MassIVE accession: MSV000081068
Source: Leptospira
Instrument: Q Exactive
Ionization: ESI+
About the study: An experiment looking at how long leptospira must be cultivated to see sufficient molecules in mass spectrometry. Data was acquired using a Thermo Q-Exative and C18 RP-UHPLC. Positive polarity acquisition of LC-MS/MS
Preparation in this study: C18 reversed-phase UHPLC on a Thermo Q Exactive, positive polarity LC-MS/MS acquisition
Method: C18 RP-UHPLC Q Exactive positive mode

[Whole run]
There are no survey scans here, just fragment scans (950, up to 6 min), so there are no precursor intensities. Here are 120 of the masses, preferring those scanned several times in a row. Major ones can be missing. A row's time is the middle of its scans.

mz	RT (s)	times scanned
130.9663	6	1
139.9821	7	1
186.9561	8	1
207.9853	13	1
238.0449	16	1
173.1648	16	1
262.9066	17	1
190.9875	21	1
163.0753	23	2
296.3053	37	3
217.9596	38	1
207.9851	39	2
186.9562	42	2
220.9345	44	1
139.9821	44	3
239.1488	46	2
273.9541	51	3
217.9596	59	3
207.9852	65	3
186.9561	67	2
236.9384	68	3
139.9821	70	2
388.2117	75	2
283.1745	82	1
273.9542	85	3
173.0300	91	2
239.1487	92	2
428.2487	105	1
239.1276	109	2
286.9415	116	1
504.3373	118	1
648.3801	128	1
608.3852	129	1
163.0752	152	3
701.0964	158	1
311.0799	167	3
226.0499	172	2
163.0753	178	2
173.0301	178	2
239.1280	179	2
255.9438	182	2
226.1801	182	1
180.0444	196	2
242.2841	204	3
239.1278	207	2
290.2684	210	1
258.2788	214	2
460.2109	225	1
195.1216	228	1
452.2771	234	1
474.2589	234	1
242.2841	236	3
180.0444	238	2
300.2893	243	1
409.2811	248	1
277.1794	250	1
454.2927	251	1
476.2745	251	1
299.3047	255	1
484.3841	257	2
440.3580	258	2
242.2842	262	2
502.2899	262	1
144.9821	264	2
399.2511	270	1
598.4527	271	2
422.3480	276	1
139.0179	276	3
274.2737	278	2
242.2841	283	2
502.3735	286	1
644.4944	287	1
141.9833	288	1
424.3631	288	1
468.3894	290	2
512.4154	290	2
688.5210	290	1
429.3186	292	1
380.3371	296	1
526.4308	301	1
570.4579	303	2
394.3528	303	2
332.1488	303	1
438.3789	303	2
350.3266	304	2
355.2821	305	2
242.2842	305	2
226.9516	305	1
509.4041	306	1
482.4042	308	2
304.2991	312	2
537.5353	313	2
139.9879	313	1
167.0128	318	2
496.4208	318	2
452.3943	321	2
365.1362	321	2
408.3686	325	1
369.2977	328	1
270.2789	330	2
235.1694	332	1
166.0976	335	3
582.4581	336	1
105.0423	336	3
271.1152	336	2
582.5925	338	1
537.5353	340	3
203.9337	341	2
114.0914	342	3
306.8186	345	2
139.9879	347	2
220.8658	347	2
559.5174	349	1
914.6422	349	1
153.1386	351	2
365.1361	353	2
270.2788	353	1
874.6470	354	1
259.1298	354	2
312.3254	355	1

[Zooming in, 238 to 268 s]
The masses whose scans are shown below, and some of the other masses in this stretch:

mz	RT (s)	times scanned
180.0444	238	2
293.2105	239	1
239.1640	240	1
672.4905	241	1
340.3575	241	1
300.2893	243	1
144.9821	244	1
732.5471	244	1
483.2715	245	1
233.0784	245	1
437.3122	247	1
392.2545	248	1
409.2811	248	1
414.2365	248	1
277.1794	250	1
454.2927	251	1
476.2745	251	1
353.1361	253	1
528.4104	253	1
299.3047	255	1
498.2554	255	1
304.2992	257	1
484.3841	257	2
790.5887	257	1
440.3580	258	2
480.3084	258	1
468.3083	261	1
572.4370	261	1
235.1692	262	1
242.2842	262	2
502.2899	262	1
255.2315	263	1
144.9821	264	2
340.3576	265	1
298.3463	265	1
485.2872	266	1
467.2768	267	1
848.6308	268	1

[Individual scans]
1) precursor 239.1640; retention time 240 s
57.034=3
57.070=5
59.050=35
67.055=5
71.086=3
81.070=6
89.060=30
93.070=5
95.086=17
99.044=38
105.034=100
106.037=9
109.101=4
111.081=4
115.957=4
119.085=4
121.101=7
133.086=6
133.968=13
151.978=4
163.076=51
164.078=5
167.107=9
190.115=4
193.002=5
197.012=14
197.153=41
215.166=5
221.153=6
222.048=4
C14H23O3+; most likely C14H22O3 as [M+H]+. No structure assigned.
Ranked candidates for C14H22O3 [M+H]+:
geranyl acetoacetate, CC(=O)CC(=O)OCC=C(C)CCC=C(C)C (14%)
other (86%)
Assigned peaks:
m/z 57.070 C4H9+
m/z 59.050 C3H7O+
m/z 67.055 C5H7+
m/z 81.070 C6H9+
m/z 93.070 C7H9+
m/z 95.086 C7H11+
m/z 99.044 C5H7O2+
m/z 105.034 C7H5O+
m/z 119.085 C9H11+
m/z 121.101 C9H13+
m/z 167.107 C10H15O2+ loss of C4H8O
m/z 197.153 C12H21O2+ loss of C2H2O
m/z 221.153 C14H21O2+ loss of H2O

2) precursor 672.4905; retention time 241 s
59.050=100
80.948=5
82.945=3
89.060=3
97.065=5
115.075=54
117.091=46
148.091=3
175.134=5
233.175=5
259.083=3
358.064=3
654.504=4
C33H70NO12+; most likely C33H66O12 as [M+NH4]+. No structure assigned. Class: Organooxygen compounds.
Ranked candidates for C33H66O12 [M+NH4]+:
CC(O)COC(C)COC(C)COC(C)COC(C)COC(C)COC(C)COC(C)COC(C)COC(C)COCC1CO1 (in silico) (8%)
CC(CO)OCC(C)OCC(C)OCC(C)OCC(C)OCC(C)OCC(C)OCC(C)OCC(C)OCC(C)OCC1CO1 (in silico) (3%)
other (89%)
Assigned peaks:
m/z 59.050 C3H7O+
m/z 97.065 C6H9O+
m/z 115.075 C6H11O2+
m/z 117.091 C6H13O2+
m/z 175.134 C9H19O3+
m/z 233.175 C12H25O4+

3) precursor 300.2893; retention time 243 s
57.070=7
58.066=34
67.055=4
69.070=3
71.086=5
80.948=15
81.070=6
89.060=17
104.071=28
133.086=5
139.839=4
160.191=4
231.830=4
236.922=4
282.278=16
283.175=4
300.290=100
C18H38NO2+; most likely C18H37NO2 as [M+H]+. No structure assigned.
Assigned peaks:
m/z 57.070 C4H9+
m/z 58.066 C3H8N+
m/z 67.055 C5H7+
m/z 69.070 C5H9+
m/z 71.086 C5H11+
m/z 81.070 C6H9+
m/z 104.071 C4H10NO2+
m/z 282.278 C18H36NO+ loss of H2O
m/z 300.290 precursor

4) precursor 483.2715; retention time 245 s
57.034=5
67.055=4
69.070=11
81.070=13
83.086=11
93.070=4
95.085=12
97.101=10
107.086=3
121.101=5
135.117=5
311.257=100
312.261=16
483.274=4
C22H44O9P+; most likely C22H43O9P as [M+H]+. No structure assigned. Class: Glycerophospholipids.
Assigned peaks:
m/z 57.034 C3H5O+
m/z 67.055 C5H7+
m/z 69.070 C5H9+
m/z 81.070 C6H9+
m/z 83.086 C6H11+
m/z 93.070 C7H9+
m/z 95.085 C7H11+
m/z 97.101 C7H13+
m/z 121.101 C9H13+
m/z 135.117 C10H15+
m/z 311.257 C19H35O3+
m/z 483.274 precursor

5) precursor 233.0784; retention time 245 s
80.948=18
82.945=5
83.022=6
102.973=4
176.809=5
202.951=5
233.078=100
Tentative composition C11H14NaO4+. A better scan would help confirm this.

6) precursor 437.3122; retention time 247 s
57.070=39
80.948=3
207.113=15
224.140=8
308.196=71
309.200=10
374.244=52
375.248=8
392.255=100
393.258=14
Tentative composition C23H41N4O4+.
Assigned peaks:
m/z 57.070 C4H9+
m/z 207.113 C11H15N2O2+
m/z 224.140 C11H18N3O2+
m/z 308.196 C16H26N3O3+
m/z 374.244 C21H32N3O3+
m/z 392.255 C21H34N3O4+ loss of C2H7N

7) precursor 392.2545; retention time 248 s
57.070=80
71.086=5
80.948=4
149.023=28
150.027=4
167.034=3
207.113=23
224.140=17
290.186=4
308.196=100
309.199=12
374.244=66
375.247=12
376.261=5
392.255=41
Tentative composition C21H34N3O4+.
Assigned peaks:
m/z 57.070 C4H9+
m/z 71.086 C5H11+
m/z 149.023 C8H5O3+
m/z 207.113 C11H15N2O2+
m/z 224.140 C11H18N3O2+
m/z 290.186 C16H24N3O2+
m/z 308.196 C16H26N3O3+ loss of C5H8O
m/z 374.244 C21H32N3O3+ loss of H2O
m/z 392.255 precursor

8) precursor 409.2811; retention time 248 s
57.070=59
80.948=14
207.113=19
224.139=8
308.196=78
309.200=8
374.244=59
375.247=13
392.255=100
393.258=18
Tentative composition C21H37N4O4+.
Assigned peaks:
m/z 57.070 C4H9+
m/z 207.113 C11H15N2O2+
m/z 224.139 C11H18N3O2+
m/z 308.196 C16H26N3O3+
m/z 374.244 C21H32N3O3+ loss of H2O + NH3
m/z 392.255 C21H34N3O4+ loss of NH3

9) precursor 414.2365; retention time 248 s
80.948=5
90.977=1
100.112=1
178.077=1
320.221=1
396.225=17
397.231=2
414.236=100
C21H33N3NaO4+; most likely C21H33N3O4 as [M+Na]+. No structure assigned. Another ion of the same compound would help confirm this.
Assigned peaks:
m/z 100.112 C6H14N+
m/z 320.221 C19H30NO3+ loss of C2H3N2NaO
m/z 396.225 C21H31N3NaO3+ loss of H2O
m/z 414.236 precursor

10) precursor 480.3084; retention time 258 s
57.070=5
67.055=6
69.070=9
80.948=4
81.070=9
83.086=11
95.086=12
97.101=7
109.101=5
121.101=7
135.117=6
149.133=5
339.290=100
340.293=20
Lipid: LPE 18:1 (C23H46NO7P, [M+H]+). Double-bond position and branching are not determined.
Assigned peaks:
m/z 57.070 C4H9+
m/z 67.055 C5H7+
m/z 69.070 C5H9+
m/z 81.070 C6H9+
m/z 83.086 C6H11+
m/z 95.086 C7H11+
m/z 97.101 C7H13+
m/z 109.101 C8H13+
m/z 121.101 C9H13+
m/z 135.117 C10H15+
m/z 149.133 C11H17+
m/z 339.290 C21H39O3+

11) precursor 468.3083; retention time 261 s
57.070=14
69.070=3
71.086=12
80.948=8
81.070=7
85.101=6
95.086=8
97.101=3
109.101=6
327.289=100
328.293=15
lysophosphatidylethanolamine; LPE 17:0; C22H46NO7P; [M+H]+.
Assigned peaks:
m/z 57.070 C4H9+
m/z 71.086 C5H11+
m/z 81.070 C6H9+
m/z 85.101 C6H13+
m/z 95.086 C7H11+
m/z 109.101 C8H13+
m/z 327.289 C20H39O3+

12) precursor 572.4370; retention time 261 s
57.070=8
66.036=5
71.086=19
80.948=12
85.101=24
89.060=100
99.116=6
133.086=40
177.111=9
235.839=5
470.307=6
Tentatively CCCCCCCCCCOCCOCCOCCOCCOCCOCCOCCOCCOCCO or a related isomer (C28H58O10, [M+NH4]+). Class: Organooxygen compounds.
Assigned peaks:
m/z 57.070 C4H9+
m/z 71.086 C5H11+
m/z 85.101 C6H13+
m/z 89.060 C4H9O2+
m/z 99.116 C7H15+
m/z 133.086 C6H13O3+
m/z 177.111 C8H17O4+

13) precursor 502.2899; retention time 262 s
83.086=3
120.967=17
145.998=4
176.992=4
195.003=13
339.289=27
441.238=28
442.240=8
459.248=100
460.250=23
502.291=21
Appears at about the same time as scan 10, and together they fit one molecule, C23H46NO7P, as [M+H]+ there and [M+Na]+ here. C23H46NO7P, seen as [M+Na]+: LPE 18:1. Belongs to lysophosphatidylethanolamine.
Assigned peaks:
m/z 83.086 C6H11+
m/z 145.998 C2H6NNaO3P+
m/z 176.992 C3H7NaO5P+
m/z 195.003 C3H9NaO6P+
m/z 339.289 C21H39O3+
m/z 441.238 C21H39NaO6P+ loss of C2H7NO
m/z 459.248 C21H41NaO7P+ loss of C2H5N
m/z 502.291 precursor

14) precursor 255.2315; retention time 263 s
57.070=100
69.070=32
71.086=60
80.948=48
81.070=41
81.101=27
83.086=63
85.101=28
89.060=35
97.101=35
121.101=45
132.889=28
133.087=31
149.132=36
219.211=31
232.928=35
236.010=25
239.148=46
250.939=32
C16H31O2+; most likely C16H30O2 as [M+H]+. No structure assigned.
Assigned peaks:
m/z 57.070 C4H9+
m/z 69.070 C5H9+
m/z 71.086 C5H11+
m/z 81.070 C6H9+
m/z 83.086 C6H11+
m/z 85.101 C6H13+
m/z 97.101 C7H13+
m/z 121.101 C9H13+
m/z 219.211 C16H27+ loss of 2 H2O

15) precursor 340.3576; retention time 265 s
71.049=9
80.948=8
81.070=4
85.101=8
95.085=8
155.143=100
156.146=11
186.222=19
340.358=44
Ion formula C22H46NO+; adduct and structure open.
Assigned peaks:
m/z 71.049 C4H7O+
m/z 81.070 C6H9+
m/z 85.101 C6H13+
m/z 95.085 C7H11+
m/z 155.143 C10H19O+
m/z 186.222 C12H28N+
m/z 340.358 precursor

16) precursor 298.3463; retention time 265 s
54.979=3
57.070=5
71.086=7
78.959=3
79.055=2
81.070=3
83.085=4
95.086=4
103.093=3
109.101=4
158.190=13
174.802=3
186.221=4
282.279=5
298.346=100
Ion formula C20H44N+; adduct and structure open. Class: Organonitrogen compounds.
Assigned peaks:
m/z 57.070 C4H9+
m/z 71.086 C5H11+
m/z 83.085 C6H11+
m/z 158.190 C10H24N+
m/z 186.221 C12H28N+
m/z 298.346 precursor

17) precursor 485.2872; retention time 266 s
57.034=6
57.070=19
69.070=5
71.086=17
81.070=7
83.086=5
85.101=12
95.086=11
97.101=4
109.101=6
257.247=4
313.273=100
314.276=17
Level 3: C22H45O9P | [M+H]+ | LPG 16:0 or isomer.
Assigned peaks:
m/z 109.101 C8H13+
m/z 257.247 C16H33O2+
m/z 313.273 C19H37O3+

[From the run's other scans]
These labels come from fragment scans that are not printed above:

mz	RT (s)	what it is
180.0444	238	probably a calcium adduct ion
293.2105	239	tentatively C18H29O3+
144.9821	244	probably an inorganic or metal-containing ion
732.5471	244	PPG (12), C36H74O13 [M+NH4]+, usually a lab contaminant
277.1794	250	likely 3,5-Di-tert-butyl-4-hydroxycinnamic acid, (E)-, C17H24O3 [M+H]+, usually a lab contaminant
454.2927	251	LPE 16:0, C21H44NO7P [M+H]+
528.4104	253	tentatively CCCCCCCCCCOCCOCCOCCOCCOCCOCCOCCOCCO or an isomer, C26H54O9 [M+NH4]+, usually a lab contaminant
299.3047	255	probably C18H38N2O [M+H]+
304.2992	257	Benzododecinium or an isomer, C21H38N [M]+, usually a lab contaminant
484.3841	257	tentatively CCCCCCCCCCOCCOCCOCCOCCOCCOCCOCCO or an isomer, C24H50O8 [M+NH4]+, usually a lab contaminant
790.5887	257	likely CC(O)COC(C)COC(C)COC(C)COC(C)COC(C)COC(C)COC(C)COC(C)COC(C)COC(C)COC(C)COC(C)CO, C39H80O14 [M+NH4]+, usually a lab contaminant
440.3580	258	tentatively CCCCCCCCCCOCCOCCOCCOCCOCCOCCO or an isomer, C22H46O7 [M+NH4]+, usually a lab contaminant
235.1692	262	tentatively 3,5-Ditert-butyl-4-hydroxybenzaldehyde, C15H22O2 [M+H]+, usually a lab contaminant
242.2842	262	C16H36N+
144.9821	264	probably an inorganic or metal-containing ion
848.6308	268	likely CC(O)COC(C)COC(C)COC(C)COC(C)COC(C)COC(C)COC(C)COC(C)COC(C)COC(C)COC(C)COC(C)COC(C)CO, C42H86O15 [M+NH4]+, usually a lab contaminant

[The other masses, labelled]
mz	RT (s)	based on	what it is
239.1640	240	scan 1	probably C14H22O3 [M+H]+
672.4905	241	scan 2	probably C33H66O12 [M+NH4]+
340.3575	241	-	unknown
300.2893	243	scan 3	probably C18H37NO2 [M+H]+
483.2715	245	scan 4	probably C22H43O9P [M+H]+
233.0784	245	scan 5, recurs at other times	tentatively C11H14NaO4+ (perhaps background, or a peak's tail)
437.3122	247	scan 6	tentatively C23H41N4O4+
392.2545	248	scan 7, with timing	probably [M+H]+ of the molecule that gives 414.2365 (C21H33N3O4)
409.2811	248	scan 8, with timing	probably [M+NH4]+ of the molecule that gives 414.2365 (C21H33N3O4)
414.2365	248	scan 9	probably C21H33N3O4 [M+Na]+
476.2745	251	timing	probably [M+Na]+ of the molecule that gives 454.2927 (LPE 16:0)
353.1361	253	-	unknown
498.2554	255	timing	probably [M+2Na-H]+ of the molecule that gives 454.2927 (LPE 16:0)
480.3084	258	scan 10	LPE 18:1, C23H46NO7P [M+H]+
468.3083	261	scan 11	LPE 17:0, C22H46NO7P [M+H]+
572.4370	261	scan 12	tentatively CCCCCCCCCCOCCOCCOCCOCCOCCOCCOCCOCCOCCO or an isomer, C28H58O10 [M+NH4]+, usually a lab contaminant
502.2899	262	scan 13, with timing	probably [M+Na]+ of the molecule that gives 480.3084 (LPE 18:1)
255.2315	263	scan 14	probably C16H30O2 [M+H]+
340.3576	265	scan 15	C22H46NO+
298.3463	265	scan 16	C20H44N+
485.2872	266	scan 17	tentatively LPG 16:0 or an isomer, C22H45O9P [M+H]+
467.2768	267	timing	probably [M+H-H2O]+ of the molecule that gives 485.2872 (tentatively LPG 16:0 or an isomer)

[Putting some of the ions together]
- At 248 s, 3 masses probably come from one molecule, C21H33N3O4: 414.2365 [M+Na]+, 392.2545 [M+H]+ and 409.2811 [M+NH4]+.
- At 251 s, 3 masses probably come from one molecule, LPE 16:0 (C21H44NO7P): 454.2927 [M+H]+, 476.2745 [M+Na]+ and 498.2554 [M+2Na-H]+.
- At 258 s, 2 masses probably come from one molecule, LPE 18:1 (C23H46NO7P): 480.3084 [M+H]+ and 502.2899 [M+Na]+.
- At 266 s, 2 masses probably come from one molecule, tentatively LPG 16:0 or an isomer (C22H45O9P): 485.2872 [M+H]+ and 467.2768 [M+H-H2O]+.